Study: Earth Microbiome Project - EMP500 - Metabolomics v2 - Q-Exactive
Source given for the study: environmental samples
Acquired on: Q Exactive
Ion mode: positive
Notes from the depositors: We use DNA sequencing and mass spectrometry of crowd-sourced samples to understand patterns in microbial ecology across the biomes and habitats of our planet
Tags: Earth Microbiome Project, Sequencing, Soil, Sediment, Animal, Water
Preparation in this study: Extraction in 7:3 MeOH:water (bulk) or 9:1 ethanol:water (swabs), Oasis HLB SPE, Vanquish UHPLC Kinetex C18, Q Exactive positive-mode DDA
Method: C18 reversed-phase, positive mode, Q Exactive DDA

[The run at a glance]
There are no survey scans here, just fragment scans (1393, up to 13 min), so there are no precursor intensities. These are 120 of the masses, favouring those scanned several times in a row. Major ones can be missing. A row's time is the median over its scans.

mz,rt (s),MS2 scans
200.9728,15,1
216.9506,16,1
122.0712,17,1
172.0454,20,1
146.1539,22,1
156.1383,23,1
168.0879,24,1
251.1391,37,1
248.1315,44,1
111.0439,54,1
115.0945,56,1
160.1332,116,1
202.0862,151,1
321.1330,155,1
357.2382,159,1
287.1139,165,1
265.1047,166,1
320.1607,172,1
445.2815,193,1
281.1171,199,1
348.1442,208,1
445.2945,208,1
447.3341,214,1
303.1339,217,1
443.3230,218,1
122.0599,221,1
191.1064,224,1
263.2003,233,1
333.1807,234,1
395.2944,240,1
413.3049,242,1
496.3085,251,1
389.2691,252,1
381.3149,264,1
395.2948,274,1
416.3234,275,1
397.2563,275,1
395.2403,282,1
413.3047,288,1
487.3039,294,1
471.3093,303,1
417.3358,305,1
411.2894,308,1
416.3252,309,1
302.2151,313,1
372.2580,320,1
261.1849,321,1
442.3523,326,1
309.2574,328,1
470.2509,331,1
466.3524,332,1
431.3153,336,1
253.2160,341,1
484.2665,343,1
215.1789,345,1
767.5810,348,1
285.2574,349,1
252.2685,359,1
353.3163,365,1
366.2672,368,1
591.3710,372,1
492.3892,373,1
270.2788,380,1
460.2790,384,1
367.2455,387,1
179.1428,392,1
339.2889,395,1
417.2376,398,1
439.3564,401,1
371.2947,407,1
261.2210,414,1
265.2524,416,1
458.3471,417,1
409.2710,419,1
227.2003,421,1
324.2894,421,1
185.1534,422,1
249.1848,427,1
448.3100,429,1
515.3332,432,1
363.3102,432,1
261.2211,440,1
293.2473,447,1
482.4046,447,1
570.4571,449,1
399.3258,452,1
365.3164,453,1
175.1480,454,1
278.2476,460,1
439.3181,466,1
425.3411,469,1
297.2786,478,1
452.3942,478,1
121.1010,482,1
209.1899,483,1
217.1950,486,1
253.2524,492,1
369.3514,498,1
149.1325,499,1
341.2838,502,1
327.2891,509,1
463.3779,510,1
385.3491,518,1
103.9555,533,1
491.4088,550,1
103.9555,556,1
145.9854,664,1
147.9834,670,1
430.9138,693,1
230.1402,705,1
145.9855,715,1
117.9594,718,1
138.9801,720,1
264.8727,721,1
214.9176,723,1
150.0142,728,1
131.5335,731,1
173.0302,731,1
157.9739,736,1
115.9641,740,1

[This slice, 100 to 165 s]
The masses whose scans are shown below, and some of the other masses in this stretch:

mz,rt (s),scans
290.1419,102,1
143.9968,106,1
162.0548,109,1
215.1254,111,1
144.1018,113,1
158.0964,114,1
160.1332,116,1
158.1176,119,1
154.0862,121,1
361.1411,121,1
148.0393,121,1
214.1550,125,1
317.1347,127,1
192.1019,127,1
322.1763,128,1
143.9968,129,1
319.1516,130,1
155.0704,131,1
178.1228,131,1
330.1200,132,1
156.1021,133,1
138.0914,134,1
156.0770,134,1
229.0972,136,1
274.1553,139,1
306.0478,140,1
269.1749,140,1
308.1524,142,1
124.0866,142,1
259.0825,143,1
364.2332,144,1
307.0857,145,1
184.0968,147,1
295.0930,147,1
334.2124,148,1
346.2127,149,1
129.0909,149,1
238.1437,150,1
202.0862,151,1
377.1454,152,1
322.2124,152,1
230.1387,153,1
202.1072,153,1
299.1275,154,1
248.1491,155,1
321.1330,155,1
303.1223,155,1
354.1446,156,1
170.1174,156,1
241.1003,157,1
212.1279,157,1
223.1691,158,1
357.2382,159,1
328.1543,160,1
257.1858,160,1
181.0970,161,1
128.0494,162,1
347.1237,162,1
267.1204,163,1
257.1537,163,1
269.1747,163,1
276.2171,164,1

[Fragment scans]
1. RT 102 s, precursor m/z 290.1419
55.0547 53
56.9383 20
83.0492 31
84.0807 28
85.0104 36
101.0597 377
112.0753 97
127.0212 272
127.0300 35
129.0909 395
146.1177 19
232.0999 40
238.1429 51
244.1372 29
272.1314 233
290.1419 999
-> Best ion formula, uncertain: C13H24NO4S+.
Fragment ions:
55.0547 C4H7+
83.0492 C5H7O+
84.0807 C5H10N+
85.0104 C4H5S+
101.0597 C5H9O2+
112.0753 C6H10NO+
127.0212 C6H7OS+
129.0909 C7H13O2+
146.1177 C7H16NO2+
232.0999 C10H18NO3S+
238.1429 C13H20NO3+
244.1372 C12H22NO2S+
272.1314 C13H22NO3S+
290.1419 C13H24NO4S+ precursor

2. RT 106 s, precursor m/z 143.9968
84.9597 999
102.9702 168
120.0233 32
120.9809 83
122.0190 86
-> Reads as inorganic or metal-containing ion.

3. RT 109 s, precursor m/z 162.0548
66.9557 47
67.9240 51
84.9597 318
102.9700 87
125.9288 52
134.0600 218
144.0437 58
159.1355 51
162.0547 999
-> Best ion formula, uncertain: C9H8NO2+.

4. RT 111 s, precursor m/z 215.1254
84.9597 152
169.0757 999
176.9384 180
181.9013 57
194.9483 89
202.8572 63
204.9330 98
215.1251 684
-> Reads as inorganic or metal-containing ion. This scan alone may not settle the call.

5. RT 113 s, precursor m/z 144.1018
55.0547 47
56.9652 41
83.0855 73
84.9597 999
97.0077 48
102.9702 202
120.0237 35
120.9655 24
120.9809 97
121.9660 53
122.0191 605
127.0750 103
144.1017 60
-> Best ion formula, uncertain: C7H14NO2+. Some main peaks are unassigned, so the spectrum may be mixed.

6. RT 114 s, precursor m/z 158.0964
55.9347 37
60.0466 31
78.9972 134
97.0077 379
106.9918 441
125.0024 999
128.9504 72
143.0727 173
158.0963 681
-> The ion is C11H12N+. This scan alone may not settle the call. Some main peaks are unassigned, so the spectrum may be mixed.

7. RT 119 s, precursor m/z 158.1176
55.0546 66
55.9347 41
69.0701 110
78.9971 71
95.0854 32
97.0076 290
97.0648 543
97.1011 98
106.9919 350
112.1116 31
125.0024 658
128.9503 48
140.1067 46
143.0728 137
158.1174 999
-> The ion is C8H16NO2+. This scan alone may not settle the call.

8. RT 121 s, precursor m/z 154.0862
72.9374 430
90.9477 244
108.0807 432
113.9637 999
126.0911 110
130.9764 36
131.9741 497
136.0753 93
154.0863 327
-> The ion is C8H12NO2+. This scan alone may not settle the call. Some main peaks are unassigned, so the spectrum may be mixed.

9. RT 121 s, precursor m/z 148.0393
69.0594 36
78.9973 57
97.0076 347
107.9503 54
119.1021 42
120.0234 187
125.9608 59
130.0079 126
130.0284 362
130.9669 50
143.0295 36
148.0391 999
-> Likely formula C8H5NO2 ([M+H]+, ion C8H6NO2+).

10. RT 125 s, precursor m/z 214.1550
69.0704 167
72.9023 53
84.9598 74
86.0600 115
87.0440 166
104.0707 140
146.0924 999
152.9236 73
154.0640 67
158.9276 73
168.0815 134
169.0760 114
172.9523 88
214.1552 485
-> Likely formula C10H19N3O2 ([M+H]+, ion C10H20N3O2+).
Fragment ions:
69.0704 C5H9+
86.0600 C4H8NO+
87.0440 C4H7O2+
104.0707 C4H10NO2+
146.0924 C5H12N3O2+
214.1552 C10H20N3O2+ precursor
Candidates for C10H19N3O2 [M+H]+, with the chance of each:
20% N-(3-carboxypropyl)-N-(3-methyl-2-butenyl) guanidine, CC(C)=CCN(CCCC(=O)O)C(=N)N
10% CC(C)=CCNC(N)=NCCCC(=O)O
6% CC(C)=CCOC(=O)CCCN=C(N)N (in silico)
64% other

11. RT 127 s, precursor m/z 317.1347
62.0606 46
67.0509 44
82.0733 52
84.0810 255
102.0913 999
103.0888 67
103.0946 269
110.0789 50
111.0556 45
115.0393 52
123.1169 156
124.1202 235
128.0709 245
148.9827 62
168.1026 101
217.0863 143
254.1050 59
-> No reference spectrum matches. Ranked ion formulas (unconfirmed): C13H21N2O7+ 0.09. Low-mass fragments fit 128.0709 C6H10NO2+, 123.1169 C9H15+, 115.0393 C5H7O3+, 102.0913 C5H12NO+, 84.0810 C5H10N+. Often a marker: 84.0810 (lysine or pipecolate immonium); isomers are possible.

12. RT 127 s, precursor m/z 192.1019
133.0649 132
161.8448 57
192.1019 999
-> The ion is C11H14NO2+. This scan alone may not settle the call.
Fragment ions:
133.0649 C9H9O+
192.1019 C11H14NO2+ precursor

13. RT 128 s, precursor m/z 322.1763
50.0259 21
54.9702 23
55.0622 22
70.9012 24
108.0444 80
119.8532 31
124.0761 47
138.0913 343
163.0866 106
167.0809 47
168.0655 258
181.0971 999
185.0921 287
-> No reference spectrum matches. Ranked ion formulas (unconfirmed): C16H24N3O4+ 0.72. The first would be C16H23N3O4 as [M+H]+. Under C16H24N3O4+: assigned product ions: 185.0921 C8H13N2O3+, 181.0971 C9H13N2O2+, 168.0655 C8H10NO3+, 167.0809 C8H11N2O2+, 163.0866 C9H11N2O+, 138.0913 C8H12NO+, 124.0761 C7H10NO+, 108.0444 C6H6NO+.

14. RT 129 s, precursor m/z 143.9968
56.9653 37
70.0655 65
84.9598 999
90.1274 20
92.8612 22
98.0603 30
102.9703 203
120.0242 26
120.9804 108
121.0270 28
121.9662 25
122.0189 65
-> Reads as inorganic or metal-containing ion.

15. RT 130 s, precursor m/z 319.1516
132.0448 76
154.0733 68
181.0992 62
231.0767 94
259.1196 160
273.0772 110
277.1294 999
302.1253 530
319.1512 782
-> Best ion formula, uncertain: C14H19N6O3+.
Fragment ions:
132.0448 C8H6NO+
231.0767 C12H11N2O3+
259.1196 C13H15N4O2+
277.1294 C13H17N4O3+
302.1253 C14H16N5O3+
319.1512 C14H19N6O3+ precursor

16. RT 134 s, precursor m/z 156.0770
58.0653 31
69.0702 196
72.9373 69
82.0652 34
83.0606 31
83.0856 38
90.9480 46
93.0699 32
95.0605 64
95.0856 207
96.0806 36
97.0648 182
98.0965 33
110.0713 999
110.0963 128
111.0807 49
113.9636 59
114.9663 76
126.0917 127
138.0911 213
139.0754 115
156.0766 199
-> Best ion formula, uncertain: C6H10N3O2+.
Fragment ions:
69.0702 C5H9+
95.0605 C5H7N2+
110.0713 C5H8N3+
156.0766 C6H10N3O2+ precursor
Candidates for C6H9N3O2 [M+H]+, with the chance of each:
28% histidine, NC(Cc1c[nH]cn1)C(=O)O
72% other

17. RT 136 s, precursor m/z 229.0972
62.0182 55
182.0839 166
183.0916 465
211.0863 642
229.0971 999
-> Likely formula C13H12N2O2 ([M+H]+, ion C13H13N2O2+).
Fragment ions:
182.0839 C12H10N2+•
183.0916 C12H11N2+
211.0863 C13H11N2O+
229.0971 C13H13N2O2+ precursor

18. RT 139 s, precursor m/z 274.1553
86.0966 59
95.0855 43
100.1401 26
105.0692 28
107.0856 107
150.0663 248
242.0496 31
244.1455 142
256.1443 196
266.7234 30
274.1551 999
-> Likely formula C15H19N3O2 ([M+H]+, ion C15H20N3O2+).
Fragment ions:
86.0966 C5H12N+
95.0855 C7H11+
105.0692 C8H9+
107.0856 C8H11+
150.0663 C7H8N3O+
256.1443 C15H18N3O+
274.1551 C15H20N3O2+ precursor
Candidates for C15H19N3O2 [M+H]+, with the chance of each:
12% O=c1[nH]c2ccc(NC3CCOC34CCCC4)cc2[nH]1 (in silico)
3% CC1(C)C(Nc2ccc3[nH]c(=O)[nH]c3c2)C2CCOC21
85% other

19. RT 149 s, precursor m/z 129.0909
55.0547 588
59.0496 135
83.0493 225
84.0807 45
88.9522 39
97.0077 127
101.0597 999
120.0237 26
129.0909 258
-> The ion is C7H13O2+.
Fragment ions:
55.0547 C4H7+
59.0496 C3H7O+
83.0493 C5H7O+
101.0597 C5H9O2+
129.0909 C7H13O2+ precursor
Candidates for C7H12O2 [M+H]+, with the chance of each:
19% Ethyl 4-pentenoate, C=CCCC(=O)OCC
6% Ethyl 2-methylbut-2-enoate, CC=C(C)C(=O)OCC
75% other

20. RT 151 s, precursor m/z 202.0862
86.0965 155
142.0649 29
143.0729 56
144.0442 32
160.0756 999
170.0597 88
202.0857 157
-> The ion is C12H12NO2+.
Fragment ions:
160.0756 C10H10NO+
170.0597 C11H8NO+
202.0857 C12H12NO2+ precursor

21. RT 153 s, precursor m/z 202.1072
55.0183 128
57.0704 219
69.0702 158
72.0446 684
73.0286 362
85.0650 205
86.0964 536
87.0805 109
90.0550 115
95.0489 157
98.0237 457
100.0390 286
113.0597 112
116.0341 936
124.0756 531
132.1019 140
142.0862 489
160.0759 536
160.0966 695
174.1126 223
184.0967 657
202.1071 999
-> C9H17NO5, seen as [M+H-H2O]+. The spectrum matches pantothenic acid, CC(C)(CO)C(O)C(=O)NCCC(=O)O (MSI level 2).
Fragment ions:
55.0183 C3H3O+
57.0704 C4H9+
69.0702 C5H9+
72.0446 C3H6NO+
73.0286 C3H5O2+
85.0650 C5H9O+
86.0964 C5H12N+
87.0805 C5H11O+
90.0550 C3H8NO2+
95.0489 C6H7O+
98.0237 C4H4NO2+
100.0390 C4H6NO2+
113.0597 C6H9O2+
116.0341 C4H6NO3+ (piece *C(=O)NCCC(=O)O)
124.0756 C7H10NO+
132.1019 C6H14NO2+
142.0862 C7H12NO2+
160.0966 C7H14NO3+
174.1126 C8H16NO3+
184.0967 C9H14NO3+
202.1071 C9H16NO4+ precursor

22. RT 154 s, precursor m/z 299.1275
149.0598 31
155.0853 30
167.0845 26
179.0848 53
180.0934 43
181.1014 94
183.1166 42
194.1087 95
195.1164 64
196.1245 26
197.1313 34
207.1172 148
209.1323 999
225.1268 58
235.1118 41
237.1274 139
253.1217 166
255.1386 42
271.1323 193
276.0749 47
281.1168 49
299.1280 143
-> Level 3: related to the [M+H-H2O]+ ion of Gibberellin A4&A7, C=C1CC23CC1CCC2C12C=CC(O)C(C)(C(=O)O1)C2C3C(=O)O, with -CH2 (-14.0157 Da). That gives C18H19O4+. The scaffold is a hypothesis.
Fragment ions:
155.0853 C12H11+
167.0845 C13H11+
179.0848 C14H11+
181.1014 C14H13+
183.1166 C14H15+
195.1164 C15H15+
207.1172 C16H15+
209.1323 C16H17+
225.1268 C16H17O+
235.1118 C17H15O+
237.1274 C17H17O+
253.1217 C17H17O2+
255.1386 C17H19O2+
271.1323 C17H19O3+
281.1168 C18H17O3+
299.1280 C18H19O4+ precursor

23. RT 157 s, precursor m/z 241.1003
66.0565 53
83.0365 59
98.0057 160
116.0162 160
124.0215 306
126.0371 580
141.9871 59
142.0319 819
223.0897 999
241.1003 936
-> Best ion formula, uncertain: C11H17N2O2S+.
Fragment ions:
98.0057 C4H4NS+
116.0162 C4H6NOS+
124.0215 C6H6NS+
126.0371 C6H8NS+
142.0319 C6H8NOS+
223.0897 C11H15N2OS+
241.1003 C11H17N2O2S+ precursor

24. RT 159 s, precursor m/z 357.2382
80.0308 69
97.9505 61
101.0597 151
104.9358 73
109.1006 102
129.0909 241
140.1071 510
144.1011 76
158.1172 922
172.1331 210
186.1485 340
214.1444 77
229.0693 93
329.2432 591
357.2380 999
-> The ion is C18H33N2O5+.
Fragment ions:
101.0597 C5H9O2+
109.1006 C8H13+
129.0909 C7H13O2+
140.1071 C8H14NO+
144.1011 C7H14NO2+
158.1172 C8H16NO2+
172.1331 C9H18NO2+
186.1485 C10H20NO2+
214.1444 C11H20NO3+
329.2432 C17H33N2O4+
357.2380 C18H33N2O5+ precursor

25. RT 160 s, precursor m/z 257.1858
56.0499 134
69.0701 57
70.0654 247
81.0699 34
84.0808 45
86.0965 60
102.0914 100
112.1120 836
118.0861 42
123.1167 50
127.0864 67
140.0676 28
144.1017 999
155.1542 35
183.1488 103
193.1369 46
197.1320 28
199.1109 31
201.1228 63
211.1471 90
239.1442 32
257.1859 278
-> The ion is C13H25N2O3+. Likely class: Carboxylic acids and derivatives.
Fragment ions:
56.0499 C3H6N+
69.0701 C5H9+
70.0654 C4H8N+
84.0808 C5H10N+
86.0965 C5H12N+
102.0914 C5H12NO+
112.1120 C7H14N+
118.0861 C5H12NO2+
123.1167 C9H15+
127.0864 C6H11N2O+
144.1017 C7H14NO2+
183.1488 C10H19N2O+
201.1228 C9H17N2O3+
257.1859 C13H25N2O3+ precursor

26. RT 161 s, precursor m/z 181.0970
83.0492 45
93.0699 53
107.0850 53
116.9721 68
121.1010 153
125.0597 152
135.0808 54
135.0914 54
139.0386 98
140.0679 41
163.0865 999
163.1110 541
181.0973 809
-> The ion is C9H13N2O2+.
Fragment ions:
83.0492 C5H7O+
93.0699 C7H9+
107.0850 C8H11+
125.0597 C7H9O2+
135.0914 C8H11N2+
163.0865 C9H11N2O+
181.0973 C9H13N2O2+ precursor

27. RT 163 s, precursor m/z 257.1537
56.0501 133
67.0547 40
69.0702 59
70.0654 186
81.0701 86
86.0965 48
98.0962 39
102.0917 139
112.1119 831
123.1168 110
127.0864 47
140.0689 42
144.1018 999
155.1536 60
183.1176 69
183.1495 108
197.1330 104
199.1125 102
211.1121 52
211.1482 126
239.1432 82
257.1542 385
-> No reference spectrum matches. Formula: undetermined. Losses from the precursor: CH2O2 to 211.1482, C2H4O2 to 197.1330. Low-mass fragments fit 123.1168 C9H15+, 112.1119 C7H14N+, 81.0701 C6H9+, 70.0654 C4H8N+, 69.0702 C5H9+. Often a marker: 70.0654 (proline immonium); isomers are possible.

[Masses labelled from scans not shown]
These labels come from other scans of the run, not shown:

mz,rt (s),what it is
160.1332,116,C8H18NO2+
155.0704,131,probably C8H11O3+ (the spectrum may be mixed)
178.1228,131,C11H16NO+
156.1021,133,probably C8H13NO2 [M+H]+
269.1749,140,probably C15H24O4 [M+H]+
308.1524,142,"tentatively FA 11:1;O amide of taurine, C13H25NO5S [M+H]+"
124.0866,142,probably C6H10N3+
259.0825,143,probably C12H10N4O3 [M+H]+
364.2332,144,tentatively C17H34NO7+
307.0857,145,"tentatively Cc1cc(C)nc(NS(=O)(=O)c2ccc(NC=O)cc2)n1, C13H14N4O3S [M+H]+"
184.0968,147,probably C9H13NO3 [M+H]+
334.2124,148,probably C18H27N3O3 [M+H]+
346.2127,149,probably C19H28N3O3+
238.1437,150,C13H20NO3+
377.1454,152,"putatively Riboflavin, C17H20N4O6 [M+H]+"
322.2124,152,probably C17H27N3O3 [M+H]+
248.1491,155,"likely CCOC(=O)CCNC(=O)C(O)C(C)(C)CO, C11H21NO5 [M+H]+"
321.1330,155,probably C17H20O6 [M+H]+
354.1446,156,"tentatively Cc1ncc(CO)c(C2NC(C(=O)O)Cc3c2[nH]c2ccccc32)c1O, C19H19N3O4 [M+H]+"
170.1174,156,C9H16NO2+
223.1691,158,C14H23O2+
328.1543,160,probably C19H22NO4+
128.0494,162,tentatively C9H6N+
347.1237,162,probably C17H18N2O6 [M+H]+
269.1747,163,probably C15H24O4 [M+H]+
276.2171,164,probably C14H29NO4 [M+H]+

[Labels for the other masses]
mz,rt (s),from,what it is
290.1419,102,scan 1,tentatively C13H24NO4S+
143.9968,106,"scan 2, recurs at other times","probably an inorganic or metal-containing ion (perhaps background, or a peak's tail)"
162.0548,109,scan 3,tentatively C9H8NO2+
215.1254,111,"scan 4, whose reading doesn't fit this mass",unknown
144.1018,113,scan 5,tentatively C7H14NO2+ (the spectrum may be mixed)
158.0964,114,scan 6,probably C11H12N+ (the spectrum may be mixed)
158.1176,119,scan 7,probably C8H16NO2+
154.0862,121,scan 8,probably C8H12NO2+ (the spectrum may be mixed)
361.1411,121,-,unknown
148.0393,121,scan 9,probably C8H5NO2 [M+H]+
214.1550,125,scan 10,probably C10H19N3O2 [M+H]+
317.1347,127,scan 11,unknown
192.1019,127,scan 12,probably C11H14NO2+
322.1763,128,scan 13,unknown
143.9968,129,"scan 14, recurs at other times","probably an inorganic or metal-containing ion (perhaps background, or a peak's tail)"
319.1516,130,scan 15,tentatively C14H19N6O3+
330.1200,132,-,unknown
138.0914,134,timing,probably [M+H-H2O]+ of the molecule that gives 156.1021 (C8H13NO2)
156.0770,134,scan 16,tentatively C6H10N3O2+
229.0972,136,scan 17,probably C13H12N2O2 [M+H]+
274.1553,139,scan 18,probably C15H19N3O2 [M+H]+
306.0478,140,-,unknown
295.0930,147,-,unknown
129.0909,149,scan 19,C7H13O2+
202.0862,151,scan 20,C12H12NO2+
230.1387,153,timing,probably [M+H-H2O]+ of the molecule that gives 248.1491 (likely CCOC(=O)CCNC(=O)C(O)C(C)(C)CO)
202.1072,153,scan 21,"putatively pantothenic acid, C9H17NO5 [M+H-H2O]+"
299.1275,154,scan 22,C18H19O4+
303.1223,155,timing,probably [M+H-H2O]+ of the molecule that gives 321.1330 (C17H20O6)
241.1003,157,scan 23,tentatively C11H17N2O2S+
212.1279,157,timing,probably [M+H-2H2O]+ of the molecule that gives 248.1491 (likely CCOC(=O)CCNC(=O)C(O)C(C)(C)CO)
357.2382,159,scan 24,C18H33N2O5+
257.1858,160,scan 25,C13H25N2O3+
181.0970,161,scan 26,C9H13N2O2+
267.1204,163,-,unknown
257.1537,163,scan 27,unknown

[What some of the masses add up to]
- At 133 s, 2 masses probably come from one molecule, C8H13NO2: 156.1021 [M+H]+ and 138.0914 [M+H-H2O]+.
- At 155 s, 3 masses probably come from one molecule, likely CCOC(=O)CCNC(=O)C(O)C(C)(C)CO (C11H21NO5): 248.1491 [M+H]+, 230.1387 [M+H-H2O]+ and 212.1279 [M+H-2H2O]+.
- At 155 s, 2 masses probably come from one molecule, C17H20O6: 321.1330 [M+H]+ and 303.1223 [M+H-H2O]+.